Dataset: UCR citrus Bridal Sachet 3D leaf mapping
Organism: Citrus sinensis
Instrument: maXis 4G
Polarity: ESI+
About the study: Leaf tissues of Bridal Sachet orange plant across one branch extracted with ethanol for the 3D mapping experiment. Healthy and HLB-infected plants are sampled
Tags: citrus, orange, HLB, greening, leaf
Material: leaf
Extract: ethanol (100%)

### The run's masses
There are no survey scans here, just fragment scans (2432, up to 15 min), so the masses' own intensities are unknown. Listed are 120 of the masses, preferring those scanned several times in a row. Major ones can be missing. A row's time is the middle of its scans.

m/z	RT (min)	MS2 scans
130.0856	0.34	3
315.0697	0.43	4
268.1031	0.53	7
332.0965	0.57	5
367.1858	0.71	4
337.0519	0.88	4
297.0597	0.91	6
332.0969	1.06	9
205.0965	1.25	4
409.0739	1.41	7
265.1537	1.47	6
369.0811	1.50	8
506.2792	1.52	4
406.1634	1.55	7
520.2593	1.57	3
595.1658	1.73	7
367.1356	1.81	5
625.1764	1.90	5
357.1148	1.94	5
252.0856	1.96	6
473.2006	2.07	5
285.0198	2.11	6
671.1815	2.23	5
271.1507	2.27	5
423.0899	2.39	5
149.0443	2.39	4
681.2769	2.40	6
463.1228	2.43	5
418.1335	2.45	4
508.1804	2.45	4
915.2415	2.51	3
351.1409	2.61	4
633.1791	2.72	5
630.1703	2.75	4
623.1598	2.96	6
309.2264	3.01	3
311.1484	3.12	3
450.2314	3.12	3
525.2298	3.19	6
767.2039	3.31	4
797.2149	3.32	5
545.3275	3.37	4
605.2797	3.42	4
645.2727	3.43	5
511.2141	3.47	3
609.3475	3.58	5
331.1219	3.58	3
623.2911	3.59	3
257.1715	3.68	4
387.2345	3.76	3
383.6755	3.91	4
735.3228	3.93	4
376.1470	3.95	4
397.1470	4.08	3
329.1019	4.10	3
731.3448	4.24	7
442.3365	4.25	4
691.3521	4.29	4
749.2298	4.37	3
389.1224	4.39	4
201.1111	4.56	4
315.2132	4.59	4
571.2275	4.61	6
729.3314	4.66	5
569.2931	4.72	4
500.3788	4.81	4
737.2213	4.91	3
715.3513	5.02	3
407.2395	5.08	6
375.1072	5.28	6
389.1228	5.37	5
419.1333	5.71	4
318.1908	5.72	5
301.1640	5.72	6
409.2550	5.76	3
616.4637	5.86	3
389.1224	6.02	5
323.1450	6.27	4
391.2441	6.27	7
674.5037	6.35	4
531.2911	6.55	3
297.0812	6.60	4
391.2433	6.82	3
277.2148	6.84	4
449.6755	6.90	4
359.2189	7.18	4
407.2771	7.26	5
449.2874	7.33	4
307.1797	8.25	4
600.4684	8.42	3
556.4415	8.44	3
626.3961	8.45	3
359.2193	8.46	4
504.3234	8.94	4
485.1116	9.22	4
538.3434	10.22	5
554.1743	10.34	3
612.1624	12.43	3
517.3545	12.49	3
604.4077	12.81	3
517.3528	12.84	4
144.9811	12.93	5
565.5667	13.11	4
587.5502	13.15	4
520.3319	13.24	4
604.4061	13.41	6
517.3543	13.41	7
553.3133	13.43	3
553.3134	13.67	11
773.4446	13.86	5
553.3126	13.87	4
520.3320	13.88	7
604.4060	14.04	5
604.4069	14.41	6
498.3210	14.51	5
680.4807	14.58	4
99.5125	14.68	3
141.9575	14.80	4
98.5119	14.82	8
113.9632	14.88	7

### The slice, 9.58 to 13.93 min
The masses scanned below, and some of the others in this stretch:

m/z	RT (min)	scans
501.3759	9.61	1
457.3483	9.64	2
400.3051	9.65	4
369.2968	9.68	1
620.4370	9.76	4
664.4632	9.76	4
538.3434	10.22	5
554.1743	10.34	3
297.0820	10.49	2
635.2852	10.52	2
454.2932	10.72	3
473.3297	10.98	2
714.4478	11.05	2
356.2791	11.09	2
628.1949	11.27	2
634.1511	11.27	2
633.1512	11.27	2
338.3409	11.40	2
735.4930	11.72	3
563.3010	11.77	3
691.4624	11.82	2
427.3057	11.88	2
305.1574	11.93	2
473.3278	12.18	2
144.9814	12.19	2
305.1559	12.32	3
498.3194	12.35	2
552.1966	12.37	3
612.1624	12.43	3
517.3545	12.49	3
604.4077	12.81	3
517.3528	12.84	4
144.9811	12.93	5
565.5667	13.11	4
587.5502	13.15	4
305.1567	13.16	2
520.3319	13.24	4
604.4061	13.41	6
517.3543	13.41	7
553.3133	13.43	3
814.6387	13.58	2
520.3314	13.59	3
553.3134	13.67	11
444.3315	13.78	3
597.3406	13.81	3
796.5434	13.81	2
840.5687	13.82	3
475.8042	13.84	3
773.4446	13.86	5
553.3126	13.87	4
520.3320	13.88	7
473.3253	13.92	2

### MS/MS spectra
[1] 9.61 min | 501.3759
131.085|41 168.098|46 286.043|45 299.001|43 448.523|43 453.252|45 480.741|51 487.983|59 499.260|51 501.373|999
Ion formula probably C26H54NaO7+. Another ion of the same compound would help confirm this.

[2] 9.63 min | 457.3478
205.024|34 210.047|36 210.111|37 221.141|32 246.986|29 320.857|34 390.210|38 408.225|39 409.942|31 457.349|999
Ion formula C24H50NaO6+; adduct and structure open. Another ion of the same compound would help confirm this.

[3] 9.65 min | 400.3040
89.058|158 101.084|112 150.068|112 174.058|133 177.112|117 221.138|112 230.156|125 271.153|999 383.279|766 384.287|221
[M+NH4]+ of C22H38O5; best candidate, uncertain: Triton X-45(n=4), CC(C)(C)CC(C)(C)c1ccc(OCCOCCOCCOCCO)cc1. Confidence 0.65. Class: Benzene and substituted derivatives. A better scan would help confirm this.
Peak formulas, by exact mass:
  383.279 C22H39O5+ (NH3 lost)
  271.153 C14H23O5+
Structure candidates for C22H38O5 [M+NH4]+, most likely first:
  Triton X-45(n=4), CC(C)(C)CC(C)(C)c1ccc(OCCOCCOCCOCCO)cc1 65%
  none of these 35%

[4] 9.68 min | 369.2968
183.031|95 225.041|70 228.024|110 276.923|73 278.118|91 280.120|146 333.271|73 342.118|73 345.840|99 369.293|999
Ion formula C20H42NaO4+; adduct and structure open. Another ion of the same compound would help confirm this.

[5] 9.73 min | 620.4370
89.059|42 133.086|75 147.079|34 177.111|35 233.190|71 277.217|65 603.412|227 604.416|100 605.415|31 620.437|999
[M+NH4]+ of C32H58O10; best candidate, uncertain: Igepal CA, CC(C)(C)CC(C)(C)c1ccc(OCCOCCOCCOCCOCCOCCOCCOCCOCCO)cc1. Confidence 0.58. Class: Benzene and substituted derivatives.
Peak formulas, by exact mass:
  620.437 precursor
  603.412 C32H59O10+ (NH3 lost)
  277.217 C18H29O2+
  233.190 C16H25O+
  177.111 C8H17O4+
  147.079 C10H11O+
  133.086 C6H13O3+
  89.059 C4H9O2+
Structure candidates for C32H58O10 [M+NH4]+, most likely first:
  Igepal CA, CC(C)(C)CC(C)(C)c1ccc(OCCOCCOCCOCCOCCOCCOCCOCCOCCO)cc1 58%
  CCCCCCCCc1ccc(OCCOCCOCCOCCOCCOCCOCCOCCOCCO)cc1 13%
  none of these 29%

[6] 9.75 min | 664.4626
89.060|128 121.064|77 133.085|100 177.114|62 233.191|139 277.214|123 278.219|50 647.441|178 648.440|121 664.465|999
Ion formula C34H66NO11+; adduct and structure open. Confidence 0.99. Class: Benzene and substituted derivatives.
Peak formulas, by exact mass:
  664.465 precursor
  277.214 C18H29O2+
  233.191 C16H25O+
  133.085 C6H13O3+
  121.064 C8H9O+
  89.060 C4H9O2+

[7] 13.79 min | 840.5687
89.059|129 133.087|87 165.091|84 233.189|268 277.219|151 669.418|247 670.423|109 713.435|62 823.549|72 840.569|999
Ion formula C42H82NO15+; adduct and structure open. A better scan would help confirm this. Confidence 0.91.
Peak formulas, by exact mass:
  840.569 precursor
  713.435 C34H65O15+
  233.189 C16H25O+
  165.091 C10H13O2+
  89.059 C4H9O2+

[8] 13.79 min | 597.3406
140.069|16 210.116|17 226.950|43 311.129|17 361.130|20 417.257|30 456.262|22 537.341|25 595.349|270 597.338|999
Ion formula C30H54KO9+; adduct and structure open. Another ion of the same compound would help confirm this.

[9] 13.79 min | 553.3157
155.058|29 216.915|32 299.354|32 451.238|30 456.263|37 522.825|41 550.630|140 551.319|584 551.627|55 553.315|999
Ion formula probably C28H50KO8+. Another ion of the same compound would help confirm this.

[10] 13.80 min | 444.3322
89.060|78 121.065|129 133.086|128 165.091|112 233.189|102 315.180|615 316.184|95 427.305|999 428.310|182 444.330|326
Likely CC(C)(C)CC(C)(C)c1ccc(OCCOCCOCCOCCOCCO)cc1 (C24H42O6, [M+NH4]+). Confidence 0.75. Class: Benzene and substituted derivatives.
Peak formulas, by exact mass:
  444.330 precursor
  427.305 C24H43O6+ (NH3 lost)
  315.180 C16H27O6+ from *c1ccc(OCCOCCOCCOCCOCCO)cc1
  233.189 C16H25O+ from *CCOc1ccc(C(C)(C)CC(C)(C)C)cc1
  165.091 C10H13O2+
  121.065 C8H9O+
Structure candidates for C24H42O6 [M+NH4]+, most likely first:
  CC(C)(C)CC(C)(C)c1ccc(OCCOCCOCCOCCOCCO)cc1 75%
  CCCCCC(C)(C)c1ccc(OCCOCCOCCOCCOCCO)cc1 5%
  none of these 20%

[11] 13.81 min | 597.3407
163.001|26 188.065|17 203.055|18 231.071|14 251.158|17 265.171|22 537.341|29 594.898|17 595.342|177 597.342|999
Ion formula C30H54KO9+; adduct and structure open. Another ion of the same compound would help confirm this.

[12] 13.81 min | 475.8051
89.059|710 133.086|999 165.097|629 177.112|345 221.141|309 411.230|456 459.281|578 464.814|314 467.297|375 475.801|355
Low-mass fragments fit 89.059 C4H9O2+. No confident formula. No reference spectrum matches.

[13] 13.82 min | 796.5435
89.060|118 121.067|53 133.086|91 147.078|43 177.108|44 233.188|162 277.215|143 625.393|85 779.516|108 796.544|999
Ion formula probably C40H78NO14+. Confidence 0.56.
Peak formulas, by exact mass:
  796.544 precursor
  779.516 C40H75O14+ (NH3 lost)
  277.215 C18H29O2+
  233.188 C16H25O+
  133.086 C6H13O3+
  89.060 C4H9O2+

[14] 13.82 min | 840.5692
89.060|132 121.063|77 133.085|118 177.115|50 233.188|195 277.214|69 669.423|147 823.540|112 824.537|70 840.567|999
Ion formula probably C42H82NO15+. Confidence 0.58.
Peak formulas, by exact mass:
  840.567 precursor
  824.537 C41H78NO15+ (CH4 lost)
  823.540 C42H79O15+ (NH3 lost)
  277.214 C18H29O2+
  233.188 C16H25O+
  133.085 C6H13O3+
  121.063 C8H9O+
  89.060 C4H9O2+
Structure candidates for C42H78O15 [M+NH4]+, most likely first:
  Triton X-100.14, CC(C)(C)CC(C)(C)c1ccc(OCCOCCOCCOCCOCCOCCOCCOCCOCCOCCOCCOCCOCCOCCO)cc1 12%
  CCCCCCCCc1ccc(OCCOCCOCCOCCOCCOCCOCCOCCOCCOCCOCCOCCOCCOCCO)cc1 7%
  none of these 81%

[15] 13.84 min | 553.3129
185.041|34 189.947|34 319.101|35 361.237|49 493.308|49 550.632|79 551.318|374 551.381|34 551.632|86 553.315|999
Ion formula probably C28H50KO8+. Another ion of the same compound would help confirm this.

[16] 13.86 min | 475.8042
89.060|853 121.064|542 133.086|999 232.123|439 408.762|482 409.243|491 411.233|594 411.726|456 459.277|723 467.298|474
Low-mass fragments fit 89.060 C4H9O2+. No confident formula. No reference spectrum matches.

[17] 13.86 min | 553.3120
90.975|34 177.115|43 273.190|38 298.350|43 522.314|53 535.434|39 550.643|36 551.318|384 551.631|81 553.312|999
Ion formula probably C28H50KO8+. Another ion of the same compound would help confirm this.

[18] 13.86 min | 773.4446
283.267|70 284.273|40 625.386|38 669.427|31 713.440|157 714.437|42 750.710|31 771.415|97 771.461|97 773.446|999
Ion formula probably C41H66NaO12+. A better scan would help confirm this.

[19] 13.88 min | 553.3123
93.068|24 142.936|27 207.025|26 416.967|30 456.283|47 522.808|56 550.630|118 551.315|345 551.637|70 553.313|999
Ion formula probably C28H50KO8+. Another ion of the same compound would help confirm this.

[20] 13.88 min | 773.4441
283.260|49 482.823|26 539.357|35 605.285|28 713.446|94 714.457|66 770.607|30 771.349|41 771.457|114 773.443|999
Ion formula probably C41H66NaO12+.

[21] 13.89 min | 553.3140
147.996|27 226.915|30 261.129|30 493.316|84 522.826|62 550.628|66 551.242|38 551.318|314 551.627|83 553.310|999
Ion formula probably C28H50KO8+. Another ion of the same compound would help confirm this.

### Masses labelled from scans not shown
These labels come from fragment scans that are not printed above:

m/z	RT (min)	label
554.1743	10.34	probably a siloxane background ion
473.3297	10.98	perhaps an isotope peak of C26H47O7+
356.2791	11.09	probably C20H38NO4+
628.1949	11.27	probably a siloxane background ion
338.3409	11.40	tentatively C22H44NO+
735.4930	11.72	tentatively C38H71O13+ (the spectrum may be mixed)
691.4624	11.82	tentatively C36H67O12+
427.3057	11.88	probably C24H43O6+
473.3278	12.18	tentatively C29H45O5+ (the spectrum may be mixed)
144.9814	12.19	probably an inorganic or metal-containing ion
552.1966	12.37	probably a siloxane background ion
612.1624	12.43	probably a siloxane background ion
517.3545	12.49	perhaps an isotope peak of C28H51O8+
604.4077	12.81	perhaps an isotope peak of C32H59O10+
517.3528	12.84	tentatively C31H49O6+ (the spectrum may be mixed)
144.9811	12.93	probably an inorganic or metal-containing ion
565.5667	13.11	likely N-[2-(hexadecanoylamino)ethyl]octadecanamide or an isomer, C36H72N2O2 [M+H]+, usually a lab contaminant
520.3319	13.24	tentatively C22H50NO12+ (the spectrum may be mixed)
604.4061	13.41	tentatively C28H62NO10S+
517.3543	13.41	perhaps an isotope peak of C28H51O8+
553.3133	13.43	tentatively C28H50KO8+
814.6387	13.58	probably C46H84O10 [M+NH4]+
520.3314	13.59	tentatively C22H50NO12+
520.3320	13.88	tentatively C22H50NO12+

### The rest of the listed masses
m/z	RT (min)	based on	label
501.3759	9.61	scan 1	tentatively C26H54NaO7+
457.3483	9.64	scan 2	probably C24H50NaO6+
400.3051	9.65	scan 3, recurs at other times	tentatively Triton X-45(n=4), C22H38O5 [M+NH4]+, usually a lab contaminant (perhaps background, or a peak's tail)
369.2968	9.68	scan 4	probably C20H42NaO4+
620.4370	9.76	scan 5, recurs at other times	tentatively Igepal CA, C32H58O10 [M+NH4]+, usually a lab contaminant (perhaps background, or a peak's tail)
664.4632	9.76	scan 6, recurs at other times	C34H66NO11+ (perhaps background, or a peak's tail)
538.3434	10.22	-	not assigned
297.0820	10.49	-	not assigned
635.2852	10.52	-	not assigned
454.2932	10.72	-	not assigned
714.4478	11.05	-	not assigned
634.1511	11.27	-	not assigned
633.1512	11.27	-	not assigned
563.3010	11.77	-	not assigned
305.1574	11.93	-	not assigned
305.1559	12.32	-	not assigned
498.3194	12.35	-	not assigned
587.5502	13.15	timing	probably [M+Na]+ of the molecule that gives 565.5667 (likely N-[2-(hexadecanoylamino)ethyl]octadecanamide or an isomer), usually a lab contaminant
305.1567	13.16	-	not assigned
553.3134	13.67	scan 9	tentatively C28H50KO8+
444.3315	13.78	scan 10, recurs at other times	likely CC(C)(C)CC(C)(C)c1ccc(OCCOCCOCCOCCOCCO)cc1, C24H42O6 [M+NH4]+, usually a lab contaminant (perhaps background, or a peak's tail)
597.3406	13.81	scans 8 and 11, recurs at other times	probably C30H54KO9+ (perhaps background, or a peak's tail)
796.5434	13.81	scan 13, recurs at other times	tentatively C40H78NO14+ (perhaps background, or a peak's tail)
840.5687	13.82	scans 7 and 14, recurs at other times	probably C42H82NO15+ (perhaps background, or a peak's tail)
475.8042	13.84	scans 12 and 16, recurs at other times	not assigned (perhaps background, or a peak's tail)
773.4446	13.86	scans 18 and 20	tentatively C41H66NaO12+
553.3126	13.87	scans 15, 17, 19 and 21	tentatively C28H50KO8+
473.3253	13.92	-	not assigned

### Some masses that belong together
- At 13.11 min, 2 masses probably come from one molecule, likely N-[2-(hexadecanoylamino)ethyl]octadecanamide or an isomer (C36H72N2O2), usually a lab contaminant: 565.5667 [M+H]+ and 587.5502 [M+Na]+.